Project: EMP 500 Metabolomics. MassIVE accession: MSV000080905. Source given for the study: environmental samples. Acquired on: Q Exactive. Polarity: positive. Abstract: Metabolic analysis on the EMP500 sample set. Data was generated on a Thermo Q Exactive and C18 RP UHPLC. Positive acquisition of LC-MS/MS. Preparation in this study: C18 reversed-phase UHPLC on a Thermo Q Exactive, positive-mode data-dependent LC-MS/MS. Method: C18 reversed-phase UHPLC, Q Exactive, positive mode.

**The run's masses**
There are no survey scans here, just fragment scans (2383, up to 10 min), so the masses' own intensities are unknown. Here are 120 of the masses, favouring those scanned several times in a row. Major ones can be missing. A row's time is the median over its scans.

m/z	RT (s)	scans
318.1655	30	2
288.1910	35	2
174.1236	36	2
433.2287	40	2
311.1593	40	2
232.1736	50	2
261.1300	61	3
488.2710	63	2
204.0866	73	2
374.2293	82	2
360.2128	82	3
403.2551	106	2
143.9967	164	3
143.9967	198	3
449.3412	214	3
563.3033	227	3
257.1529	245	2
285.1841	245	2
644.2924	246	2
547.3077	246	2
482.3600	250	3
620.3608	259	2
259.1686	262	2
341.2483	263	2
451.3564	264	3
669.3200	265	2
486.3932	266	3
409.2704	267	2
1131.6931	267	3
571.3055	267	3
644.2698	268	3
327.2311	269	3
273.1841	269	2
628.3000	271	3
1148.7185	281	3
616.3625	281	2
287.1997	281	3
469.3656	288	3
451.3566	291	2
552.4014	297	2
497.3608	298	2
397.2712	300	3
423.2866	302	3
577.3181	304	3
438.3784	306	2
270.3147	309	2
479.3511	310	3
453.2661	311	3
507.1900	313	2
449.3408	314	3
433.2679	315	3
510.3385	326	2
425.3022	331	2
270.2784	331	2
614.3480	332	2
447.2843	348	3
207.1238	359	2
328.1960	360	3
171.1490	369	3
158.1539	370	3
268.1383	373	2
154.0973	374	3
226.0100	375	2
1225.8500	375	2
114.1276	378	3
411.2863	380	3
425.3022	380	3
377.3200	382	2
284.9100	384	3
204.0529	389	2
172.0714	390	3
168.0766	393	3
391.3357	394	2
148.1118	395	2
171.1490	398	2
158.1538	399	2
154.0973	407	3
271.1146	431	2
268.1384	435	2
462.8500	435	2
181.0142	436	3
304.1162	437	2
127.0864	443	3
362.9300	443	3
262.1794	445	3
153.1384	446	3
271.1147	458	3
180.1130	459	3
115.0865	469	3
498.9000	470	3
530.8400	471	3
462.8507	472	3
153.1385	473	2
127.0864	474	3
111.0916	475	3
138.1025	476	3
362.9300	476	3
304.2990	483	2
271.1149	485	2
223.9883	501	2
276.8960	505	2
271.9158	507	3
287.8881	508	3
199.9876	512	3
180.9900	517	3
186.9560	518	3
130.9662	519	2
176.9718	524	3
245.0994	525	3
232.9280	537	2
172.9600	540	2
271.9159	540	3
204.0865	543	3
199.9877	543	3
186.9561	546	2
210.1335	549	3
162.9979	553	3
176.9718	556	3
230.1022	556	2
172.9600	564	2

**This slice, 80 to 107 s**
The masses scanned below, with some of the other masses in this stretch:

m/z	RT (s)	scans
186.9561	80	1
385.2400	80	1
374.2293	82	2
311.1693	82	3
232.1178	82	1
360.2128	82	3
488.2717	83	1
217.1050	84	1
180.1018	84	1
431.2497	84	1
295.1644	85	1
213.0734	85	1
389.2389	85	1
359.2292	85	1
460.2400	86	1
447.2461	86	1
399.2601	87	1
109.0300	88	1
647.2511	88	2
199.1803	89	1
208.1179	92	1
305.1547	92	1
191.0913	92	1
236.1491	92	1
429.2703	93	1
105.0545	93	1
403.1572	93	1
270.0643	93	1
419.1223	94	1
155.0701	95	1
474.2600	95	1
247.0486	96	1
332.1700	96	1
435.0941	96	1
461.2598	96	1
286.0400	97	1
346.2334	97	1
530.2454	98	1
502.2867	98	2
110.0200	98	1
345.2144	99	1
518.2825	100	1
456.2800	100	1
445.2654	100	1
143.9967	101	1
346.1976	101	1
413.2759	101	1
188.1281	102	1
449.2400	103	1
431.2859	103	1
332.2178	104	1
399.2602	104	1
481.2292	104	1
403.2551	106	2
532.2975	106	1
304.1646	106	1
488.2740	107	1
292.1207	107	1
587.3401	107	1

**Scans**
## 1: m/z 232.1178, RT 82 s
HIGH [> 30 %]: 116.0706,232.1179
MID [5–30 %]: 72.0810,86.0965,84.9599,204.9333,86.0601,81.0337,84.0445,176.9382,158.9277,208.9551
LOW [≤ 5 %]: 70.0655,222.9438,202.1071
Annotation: Ion formula probably C10H18NO5+. Estimated probability 0.73.
Assigned peaks:
70.0655 C4H8N+
72.0810 C4H10N+
81.0337 C5H5O+
84.0445 C4H6NO+
86.0601 C4H8NO+
86.0965 C5H12N+
116.0706 C5H10NO2+
202.1071 C9H16NO4+ loss of CH2O
232.1179 precursor

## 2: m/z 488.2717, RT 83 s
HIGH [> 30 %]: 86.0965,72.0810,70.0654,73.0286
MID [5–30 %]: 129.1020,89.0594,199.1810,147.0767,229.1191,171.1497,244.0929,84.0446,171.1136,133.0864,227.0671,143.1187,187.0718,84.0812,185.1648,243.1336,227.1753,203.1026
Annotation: Ion formula probably C21H38N5O8+. Estimated probability 0.88.
Assigned peaks:
70.0654 C4H8N+
72.0810 C4H10N+
73.0286 C3H5O2+
84.0446 C4H6NO+
84.0812 C5H10N+
86.0965 C5H12N+
89.0594 C4H9O2+
129.1020 C6H13N2O+
133.0864 C6H13O3+
143.1187 C7H15N2O+
147.0767 C5H11N2O3+
171.1136 C8H15N2O2+
171.1497 C9H19N2O+
185.1648 C10H21N2O+
187.0718 C7H11N2O4+
199.1810 C11H23N2O+
203.1026 C8H15N2O4+
227.0671 C9H11N2O5+
227.1753 C12H23N2O2+
229.1191 C10H17N2O4+
243.1336 C11H19N2O4+
244.0929 C9H14N3O5+

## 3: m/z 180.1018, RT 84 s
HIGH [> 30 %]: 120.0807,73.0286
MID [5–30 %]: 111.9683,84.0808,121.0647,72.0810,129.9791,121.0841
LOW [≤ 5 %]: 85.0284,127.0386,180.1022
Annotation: [M+H]+ of C10H13NO2; best candidate, uncertain: Methyl l-phenylalaninate, COC(=O)C(N)Cc1ccccc1. Estimated probability 0.69.
Possible structures for C10H13NO2 [M+H]+ (probability):
Methyl l-phenylalaninate, COC(=O)C(N)Cc1ccccc1: 0.69
none of these: 0.31
Assigned peaks:
72.0810 C4H10N+
73.0286 C3H5O2+
84.0808 C5H10N+ loss of C5H4O2
85.0284 C4H5O2+ loss of C6H9N
120.0807 C8H10N+ loss of C2H4O2
121.0647 C8H9O+ loss of C2H5NO
180.1022 precursor

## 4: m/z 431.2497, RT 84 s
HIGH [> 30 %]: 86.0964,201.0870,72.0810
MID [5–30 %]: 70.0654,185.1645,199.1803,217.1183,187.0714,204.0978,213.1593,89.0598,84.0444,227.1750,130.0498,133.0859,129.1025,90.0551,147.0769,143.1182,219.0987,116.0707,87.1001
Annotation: Ion C19H35N4O7+, likely [M+H]+ of C19H34N4O7; structure open. Estimated probability 0.84.
Assigned peaks:
70.0654 C4H8N+
72.0810 C4H10N+
84.0444 C4H6NO+
86.0964 C5H12N+
89.0598 C4H9O2+
90.0551 C3H8NO2+
116.0707 C5H10NO2+
129.1025 C6H13N2O+
130.0498 C5H8NO3+
133.0859 C6H13O3+
143.1182 C7H15N2O+
147.0769 C5H11N2O3+
185.1645 C10H21N2O+
187.0714 C7H11N2O4+
199.1803 C11H23N2O+
201.0870 C8H13N2O4+
204.0978 C7H14N3O4+
213.1593 C11H21N2O2+
217.1183 C9H17N2O4+
219.0987 C8H15N2O5+
227.1750 C12H23N2O2+

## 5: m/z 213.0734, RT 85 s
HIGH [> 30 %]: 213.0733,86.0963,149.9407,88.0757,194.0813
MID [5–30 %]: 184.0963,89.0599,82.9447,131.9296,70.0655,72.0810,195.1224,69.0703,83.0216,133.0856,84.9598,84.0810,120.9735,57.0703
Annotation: By mass alone: 89.0599 C4H9O2+, 70.0655 C4H8N+, 69.0703 C5H9+, 57.0703 C4H9+. Often a marker: 89.0599 (polyethylene glycol unit), 70.0655 (proline immonium); isomers are possible.

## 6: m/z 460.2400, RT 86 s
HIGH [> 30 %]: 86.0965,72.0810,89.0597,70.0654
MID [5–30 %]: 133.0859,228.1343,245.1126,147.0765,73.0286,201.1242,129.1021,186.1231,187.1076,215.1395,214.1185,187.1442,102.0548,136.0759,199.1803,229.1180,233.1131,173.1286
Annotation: Ion C19H34N5O8+, likely [M+H]+ of C19H33N5O8; structure open. A better scan would help confirm this. Estimated probability 0.81.
Assigned peaks:
70.0654 C4H8N+
72.0810 C4H10N+
73.0286 C3H5O2+
86.0965 C5H12N+
89.0597 C4H9O2+
102.0548 C4H8NO2+
129.1021 C6H13N2O+
133.0859 C6H13O3+
136.0759 C8H10NO+
147.0765 C5H11N2O3+
173.1286 C8H17N2O2+
186.1231 C8H16N3O2+
187.1076 C8H15N2O3+
187.1442 C9H19N2O2+
199.1803 C11H23N2O+
201.1242 C9H17N2O3+
214.1185 C9H16N3O3+
215.1395 C10H19N2O3+
228.1343 C10H18N3O3+
229.1180 C10H17N2O4+
233.1131 C9H17N2O5+
245.1126 C10H17N2O5+

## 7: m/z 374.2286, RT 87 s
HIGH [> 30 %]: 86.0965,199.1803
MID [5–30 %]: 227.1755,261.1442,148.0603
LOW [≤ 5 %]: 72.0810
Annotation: [M+H]+ of C17H31N3O6; a weak lead is Ile-Ile-Glu, CCC(C)C(N)C(=O)NC(C(=O)NC(CCC(=O)O)C(=O)O)C(C)CC or something close to it. Estimated probability 0.51.
Possible structures for C17H31N3O6 [M+H]+ (probability):
Ile-Ile-Glu, CCC(C)C(N)C(=O)NC(C(=O)NC(CCC(=O)O)C(=O)O)C(C)CC: 0.17
Leu-Leu-Glu, CC(C)CC(N)C(=O)NC(CC(C)C)C(=O)NC(CCC(=O)O)C(=O)O: 0.10
Ile-Leu-Glu, CCC(C)C(N)C(=O)NC(CC(C)C)C(=O)NC(CCC(=O)O)C(=O)O: 0.07
Leu-Ile-Glu, CCC(C)C(NC(=O)C(N)CC(C)C)C(=O)NC(CCC(=O)O)C(=O)O: 0.05
none of these: 0.61
Assigned peaks:
72.0810 C4H10N+
86.0965 C5H12N+
148.0603 C5H10NO4+
199.1803 C11H23N2O+
227.1755 C12H23N2O2+
261.1442 C11H21N2O5+

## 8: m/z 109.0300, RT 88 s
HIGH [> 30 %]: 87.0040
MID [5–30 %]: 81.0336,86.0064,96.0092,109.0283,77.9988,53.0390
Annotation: Ion C6H5O2+, likely [M+H]+ of C6H4O2; structure open. Some main peaks are unassigned, so the spectrum may be mixed.

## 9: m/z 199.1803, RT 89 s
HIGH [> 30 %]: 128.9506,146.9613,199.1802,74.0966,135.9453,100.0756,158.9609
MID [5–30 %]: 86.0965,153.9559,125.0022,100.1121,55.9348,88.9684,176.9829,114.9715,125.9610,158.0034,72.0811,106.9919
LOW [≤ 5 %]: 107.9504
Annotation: Ion formula probably C11H23N2O+. May be an in-source fragment. Some main peaks are unassigned, so the spectrum may be mixed.

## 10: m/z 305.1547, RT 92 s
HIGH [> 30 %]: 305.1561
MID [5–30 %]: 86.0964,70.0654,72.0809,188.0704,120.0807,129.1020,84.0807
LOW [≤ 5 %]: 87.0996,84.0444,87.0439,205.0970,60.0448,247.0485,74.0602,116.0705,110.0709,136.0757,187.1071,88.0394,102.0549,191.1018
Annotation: By mass alone: 116.0705 C5H10NO2+, 110.0709 C5H8N3+, 102.0549 C4H8NO2+, 88.0394 C3H6NO2+, 87.0439 C4H7O2+, 86.0964 C5H12N+, 84.0807 C5H10N+, 84.0444 C4H6NO+, 74.0602 C3H8NO+, 72.0809 C4H10N+, 70.0654 C4H8N+, 60.0448 C2H6NO+. Often a marker: 86.0964 (leucine or isoleucine immonium), 84.0807 (lysine or pipecolate immonium), 84.0444 (glutamate or glutamine fragment); isomers are possible.

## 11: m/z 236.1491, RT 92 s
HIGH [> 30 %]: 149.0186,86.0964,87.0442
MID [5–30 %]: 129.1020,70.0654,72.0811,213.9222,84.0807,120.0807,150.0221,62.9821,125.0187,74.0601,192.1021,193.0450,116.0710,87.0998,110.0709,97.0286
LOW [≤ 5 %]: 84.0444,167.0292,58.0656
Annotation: Ion formula probably C10H22NO5+. This ion alone may not settle the call. Estimated probability 0.80.
Assigned peaks:
58.0656 C3H8N+
70.0654 C4H8N+
72.0811 C4H10N+
74.0601 C3H8NO+
84.0444 C4H6NO+
84.0807 C5H10N+
86.0964 C5H12N+
87.0442 C4H7O2+
97.0286 C5H5O2+
116.0710 C5H10NO2+
120.0807 C8H10N+

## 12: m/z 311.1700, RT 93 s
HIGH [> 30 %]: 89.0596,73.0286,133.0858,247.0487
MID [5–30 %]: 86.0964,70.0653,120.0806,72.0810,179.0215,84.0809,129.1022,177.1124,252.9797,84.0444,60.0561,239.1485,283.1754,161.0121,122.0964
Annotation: By mass alone: 129.1022 C6H13N2O+, 122.0964 C8H12N+, 120.0806 C8H10N+, 89.0596 C4H9O2+, 86.0964 C5H12N+, 84.0809 C5H10N+, 84.0444 C4H6NO+, 73.0286 C3H5O2+, 72.0810 C4H10N+, 70.0653 C4H8N+. Often a marker: 120.0806 (phenylalanine immonium), 89.0596 (polyethylene glycol unit), 86.0964 (leucine or isoleucine immonium); isomers are possible.

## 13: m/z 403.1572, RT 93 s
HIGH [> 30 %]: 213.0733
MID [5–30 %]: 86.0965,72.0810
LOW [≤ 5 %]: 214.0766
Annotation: By mass alone: 86.0965 C5H12N+, 72.0810 C4H10N+. Often a marker: 86.0965 (leucine or isoleucine immonium); isomers are possible.

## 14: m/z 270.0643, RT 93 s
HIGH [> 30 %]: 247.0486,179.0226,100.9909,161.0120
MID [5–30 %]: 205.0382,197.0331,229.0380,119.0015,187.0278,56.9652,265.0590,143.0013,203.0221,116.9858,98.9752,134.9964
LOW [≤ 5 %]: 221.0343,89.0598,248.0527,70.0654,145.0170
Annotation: Reads as calcium adduct ion (CaC10H16NO5+). Estimated probability 0.91.

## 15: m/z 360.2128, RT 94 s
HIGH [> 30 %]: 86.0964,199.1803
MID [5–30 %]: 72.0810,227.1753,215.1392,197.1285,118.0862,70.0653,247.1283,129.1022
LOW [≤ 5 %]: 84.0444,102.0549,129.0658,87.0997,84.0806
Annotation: Ion C16H30N3O6+, likely [M+H]+ of C16H29N3O6; structure open. Estimated probability 0.95.
Possible structures for C16H29N3O6 [M+H]+ (probability):
Ile-Ile-Asp, CCC(C)C(N)C(=O)NC(C(=O)NC(CC(=O)O)C(=O)O)C(C)CC: 0.11
Ile-Leu-Asp, CCC(C)C(N)C(=O)NC(CC(C)C)C(=O)NC(CC(=O)O)C(=O)O: 0.09
Leu-Ile-Asp, CCC(C)C(NC(=O)C(N)CC(C)C)C(=O)NC(CC(=O)O)C(=O)O: 0.08
Leu-Leu-Asp, CC(C)CC(N)C(=O)NC(CC(C)C)C(=O)NC(CC(=O)O)C(=O)O: 0.06
none of these: 0.66
Assigned peaks:
70.0653 C4H8N+
72.0810 C4H10N+
84.0444 C4H6NO+
84.0806 C5H10N+
86.0964 C5H12N+
102.0549 C4H8NO2+
118.0862 C5H12NO2+
129.0658 C5H9N2O2+
129.1022 C6H13N2O+
197.1285 C10H17N2O2+
199.1803 C11H23N2O+
215.1392 C10H19N2O3+
227.1753 C12H23N2O2+
247.1283 C10H19N2O5+

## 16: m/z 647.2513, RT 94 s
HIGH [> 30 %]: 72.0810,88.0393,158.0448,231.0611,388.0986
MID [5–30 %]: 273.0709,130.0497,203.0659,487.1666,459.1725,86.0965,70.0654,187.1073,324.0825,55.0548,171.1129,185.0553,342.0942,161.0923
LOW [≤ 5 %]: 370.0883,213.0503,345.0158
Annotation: By mass alone: 171.1129 C8H15N2O2+, 161.0923 C6H13N2O3+, 130.0497 C5H8NO3+, 88.0393 C3H6NO2+, 86.0965 C5H12N+, 72.0810 C4H10N+, 70.0654 C4H8N+, 55.0548 C4H7+.

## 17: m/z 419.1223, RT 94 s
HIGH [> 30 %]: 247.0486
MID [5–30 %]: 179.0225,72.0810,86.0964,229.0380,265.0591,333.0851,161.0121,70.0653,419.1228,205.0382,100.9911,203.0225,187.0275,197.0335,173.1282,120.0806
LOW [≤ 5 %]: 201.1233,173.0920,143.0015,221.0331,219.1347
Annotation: Likely metal adduct ion. Estimated probability 0.65.

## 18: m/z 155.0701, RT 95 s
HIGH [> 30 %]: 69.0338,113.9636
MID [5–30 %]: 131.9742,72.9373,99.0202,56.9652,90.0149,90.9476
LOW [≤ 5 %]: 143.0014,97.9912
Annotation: Ion formula C8H11O3+; adduct and structure open. A better scan would help confirm this. Some main peaks are unassigned, so the spectrum may be mixed.

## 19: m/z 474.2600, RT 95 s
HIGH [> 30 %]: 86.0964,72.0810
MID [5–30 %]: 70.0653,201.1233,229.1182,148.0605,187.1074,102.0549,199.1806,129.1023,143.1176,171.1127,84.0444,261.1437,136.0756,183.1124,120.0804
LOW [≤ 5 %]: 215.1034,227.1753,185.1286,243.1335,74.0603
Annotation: Candidate ion formulas, none certain: C25H36N3O6+ 0.10. By mass alone: 129.1023 C6H13N2O+, 120.0804 C8H10N+, 102.0549 C4H8NO2+, 86.0964 C5H12N+, 84.0444 C4H6NO+, 72.0810 C4H10N+, 70.0653 C4H8N+. Often a marker: 86.0964 (leucine or isoleucine immonium), 70.0653 (proline immonium); isomers are possible.

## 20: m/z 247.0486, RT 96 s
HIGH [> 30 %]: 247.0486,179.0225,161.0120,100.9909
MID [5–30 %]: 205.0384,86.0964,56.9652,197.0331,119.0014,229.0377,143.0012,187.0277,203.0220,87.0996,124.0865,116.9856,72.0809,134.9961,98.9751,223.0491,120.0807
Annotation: Reads as calcium adduct ion (CaC8H15O6+). Estimated probability 0.80.

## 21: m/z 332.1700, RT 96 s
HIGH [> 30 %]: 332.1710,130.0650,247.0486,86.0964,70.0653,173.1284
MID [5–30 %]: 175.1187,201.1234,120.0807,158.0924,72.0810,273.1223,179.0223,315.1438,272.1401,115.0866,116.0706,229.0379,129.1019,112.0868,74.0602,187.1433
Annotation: Ion formula probably C16H22N5O3+. A better scan would help confirm this. Estimated probability 0.67.
Possible structures for C16H21N5O3 [M+H]+ (probability):
N=C(N)NCCCC(NC(=O)Cc1c[nH]c2ccccc12)C(=O)O (in silico): 0.14
none of these: 0.86
Assigned peaks:
70.0653 C4H8N+
72.0810 C4H10N+
74.0602 C3H8NO+
86.0964 C5H12N+
112.0868 C5H10N3+
115.0866 C5H11N2O+
116.0706 C5H10NO2+
120.0807 C8H10N+
129.1019 C6H13N2O+
130.0650 C9H8N+
158.0924 C6H12N3O2+
173.1284 C8H17N2O2+
175.1187 C6H15N4O2+
201.1234 C9H17N2O3+
272.1401 C15H18N3O2+ loss of CH4N2O
273.1223 C15H17N2O3+ loss of CH5N3
315.1438 C16H19N4O3+ loss of NH3
332.1710 precursor

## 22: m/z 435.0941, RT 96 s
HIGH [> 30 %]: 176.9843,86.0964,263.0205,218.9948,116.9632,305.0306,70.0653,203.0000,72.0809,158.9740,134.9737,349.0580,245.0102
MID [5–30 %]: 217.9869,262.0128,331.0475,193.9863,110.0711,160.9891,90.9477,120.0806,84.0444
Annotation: Likely metal adduct ion. Estimated probability 0.53.

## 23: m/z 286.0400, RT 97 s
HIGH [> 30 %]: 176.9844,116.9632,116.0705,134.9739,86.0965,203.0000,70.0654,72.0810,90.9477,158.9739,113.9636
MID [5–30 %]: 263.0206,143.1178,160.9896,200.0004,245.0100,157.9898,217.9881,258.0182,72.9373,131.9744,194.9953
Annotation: By mass alone: 72.0810 C4H10N+, 70.0654 C4H8N+. Often a marker: 70.0654 (proline immonium); isomers are possible.

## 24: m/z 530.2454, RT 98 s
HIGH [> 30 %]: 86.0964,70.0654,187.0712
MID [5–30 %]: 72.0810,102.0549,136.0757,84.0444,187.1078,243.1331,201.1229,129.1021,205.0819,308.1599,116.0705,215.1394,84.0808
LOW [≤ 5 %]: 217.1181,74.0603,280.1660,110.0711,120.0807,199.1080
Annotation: Candidate ion formulas, none certain: C20H41N3O11P+ 0.10. By mass alone: 136.0757 C8H10NO+, 116.0705 C5H10NO2+, 102.0549 C4H8NO2+, 86.0964 C5H12N+, 84.0808 C5H10N+, 84.0444 C4H6NO+, 72.0810 C4H10N+, 70.0654 C4H8N+. Often a marker: 86.0964 (leucine or isoleucine immonium), 70.0654 (proline immonium); isomers are possible.

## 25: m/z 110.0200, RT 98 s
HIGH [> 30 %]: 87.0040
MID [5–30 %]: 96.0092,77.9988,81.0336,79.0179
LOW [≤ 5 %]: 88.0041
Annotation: Likely inorganic or metal-containing ion. A better scan would help confirm this. Estimated probability 0.89.

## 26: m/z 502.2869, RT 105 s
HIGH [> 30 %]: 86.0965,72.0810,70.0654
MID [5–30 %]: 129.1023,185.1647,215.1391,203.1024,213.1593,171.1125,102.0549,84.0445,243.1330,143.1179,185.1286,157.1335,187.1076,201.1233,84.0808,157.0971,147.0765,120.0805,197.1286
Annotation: Ion formula probably C22H40N5O8+. Estimated probability 0.68.
Assigned peaks:
70.0654 C4H8N+
72.0810 C4H10N+
84.0445 C4H6NO+
84.0808 C5H10N+
86.0965 C5H12N+
102.0549 C4H8NO2+
120.0805 C8H10N+
129.1023 C6H13N2O+
143.1179 C7H15N2O+
147.0765 C5H11N2O3+
157.0971 C7H13N2O2+
157.1335 C8H17N2O+
171.1125 C8H15N2O2+
185.1286 C9H17N2O2+
185.1647 C10H21N2O+
187.1076 C8H15N2O3+
197.1286 C10H17N2O2+
201.1233 C9H17N2O3+
203.1024 C8H15N2O4+
213.1593 C11H21N2O2+
215.1391 C10H19N2O3+
243.1330 C11H19N2O4+

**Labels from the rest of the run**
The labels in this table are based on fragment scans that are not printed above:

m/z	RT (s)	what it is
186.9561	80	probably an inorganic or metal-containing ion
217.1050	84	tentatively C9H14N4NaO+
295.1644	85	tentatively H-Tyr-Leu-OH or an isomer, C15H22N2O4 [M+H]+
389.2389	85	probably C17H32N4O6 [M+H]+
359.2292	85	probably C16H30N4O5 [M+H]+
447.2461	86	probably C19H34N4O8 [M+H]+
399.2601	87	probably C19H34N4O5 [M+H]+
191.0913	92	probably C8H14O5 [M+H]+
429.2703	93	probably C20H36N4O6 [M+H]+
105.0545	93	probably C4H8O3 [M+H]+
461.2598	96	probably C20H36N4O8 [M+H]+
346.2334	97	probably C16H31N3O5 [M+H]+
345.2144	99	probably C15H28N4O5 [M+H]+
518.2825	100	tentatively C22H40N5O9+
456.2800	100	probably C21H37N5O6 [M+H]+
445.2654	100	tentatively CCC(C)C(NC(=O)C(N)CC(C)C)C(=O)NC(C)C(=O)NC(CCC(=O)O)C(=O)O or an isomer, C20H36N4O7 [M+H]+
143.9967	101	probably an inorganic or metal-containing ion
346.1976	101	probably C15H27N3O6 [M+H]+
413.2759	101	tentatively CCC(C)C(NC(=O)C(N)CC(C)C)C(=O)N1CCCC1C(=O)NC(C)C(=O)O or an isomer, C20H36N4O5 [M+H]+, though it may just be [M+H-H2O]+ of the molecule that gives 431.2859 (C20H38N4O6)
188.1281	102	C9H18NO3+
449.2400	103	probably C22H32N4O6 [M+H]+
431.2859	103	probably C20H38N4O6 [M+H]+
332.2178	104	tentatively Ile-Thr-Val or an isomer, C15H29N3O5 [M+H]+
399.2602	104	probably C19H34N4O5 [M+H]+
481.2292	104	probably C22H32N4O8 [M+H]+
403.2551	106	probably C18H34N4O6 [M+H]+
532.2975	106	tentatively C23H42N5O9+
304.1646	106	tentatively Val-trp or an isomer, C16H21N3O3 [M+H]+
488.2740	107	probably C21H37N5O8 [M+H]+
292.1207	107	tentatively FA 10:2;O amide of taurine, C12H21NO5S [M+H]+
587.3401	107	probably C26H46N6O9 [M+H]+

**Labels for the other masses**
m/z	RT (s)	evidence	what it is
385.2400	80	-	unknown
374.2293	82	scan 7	tentatively Ile-Ile-Glu or an isomer, C17H31N3O6 [M+H]+
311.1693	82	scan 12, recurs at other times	unknown (perhaps background, or a peak's tail)
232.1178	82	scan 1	tentatively C10H18NO5+
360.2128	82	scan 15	probably C16H29N3O6 [M+H]+
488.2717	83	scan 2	tentatively C21H38N5O8+
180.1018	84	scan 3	tentatively Methyl l-phenylalaninate, C10H13NO2 [M+H]+
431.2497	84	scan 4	probably C19H34N4O7 [M+H]+
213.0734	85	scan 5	unknown
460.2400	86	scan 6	probably C19H33N5O8 [M+H]+
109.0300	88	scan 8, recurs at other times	probably C6H4O2 [M+H]+ (the spectrum may be mixed) (perhaps background, or a peak's tail)
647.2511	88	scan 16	unknown
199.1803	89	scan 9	tentatively C11H23N2O+ (the spectrum may be mixed)
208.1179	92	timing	probably [M+NH4]+ of the molecule that gives 191.0913 (C8H14O5)
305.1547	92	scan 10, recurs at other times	unknown (perhaps background, or a peak's tail)
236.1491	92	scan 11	tentatively C10H22NO5+
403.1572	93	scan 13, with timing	probably [2M+Na]+ of the molecule that gives 191.0913 (C8H14O5)
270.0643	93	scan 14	probably a calcium adduct ion
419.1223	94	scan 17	probably a metal adduct ion
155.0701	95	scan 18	probably C8H11O3+ (the spectrum may be mixed)
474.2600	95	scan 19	unknown
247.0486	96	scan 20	probably a calcium adduct ion
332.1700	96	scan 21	tentatively C16H22N5O3+
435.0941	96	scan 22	probably a metal adduct ion
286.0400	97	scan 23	unknown
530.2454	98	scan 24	unknown
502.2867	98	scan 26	tentatively C22H40N5O8+
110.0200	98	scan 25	probably an inorganic or metal-containing ion

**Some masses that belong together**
- At 92 s, 3 masses probably come from one molecule, C8H14O5: 191.0913 [M+H]+, 208.1179 [M+NH4]+ and 403.1572 [2M+Na]+.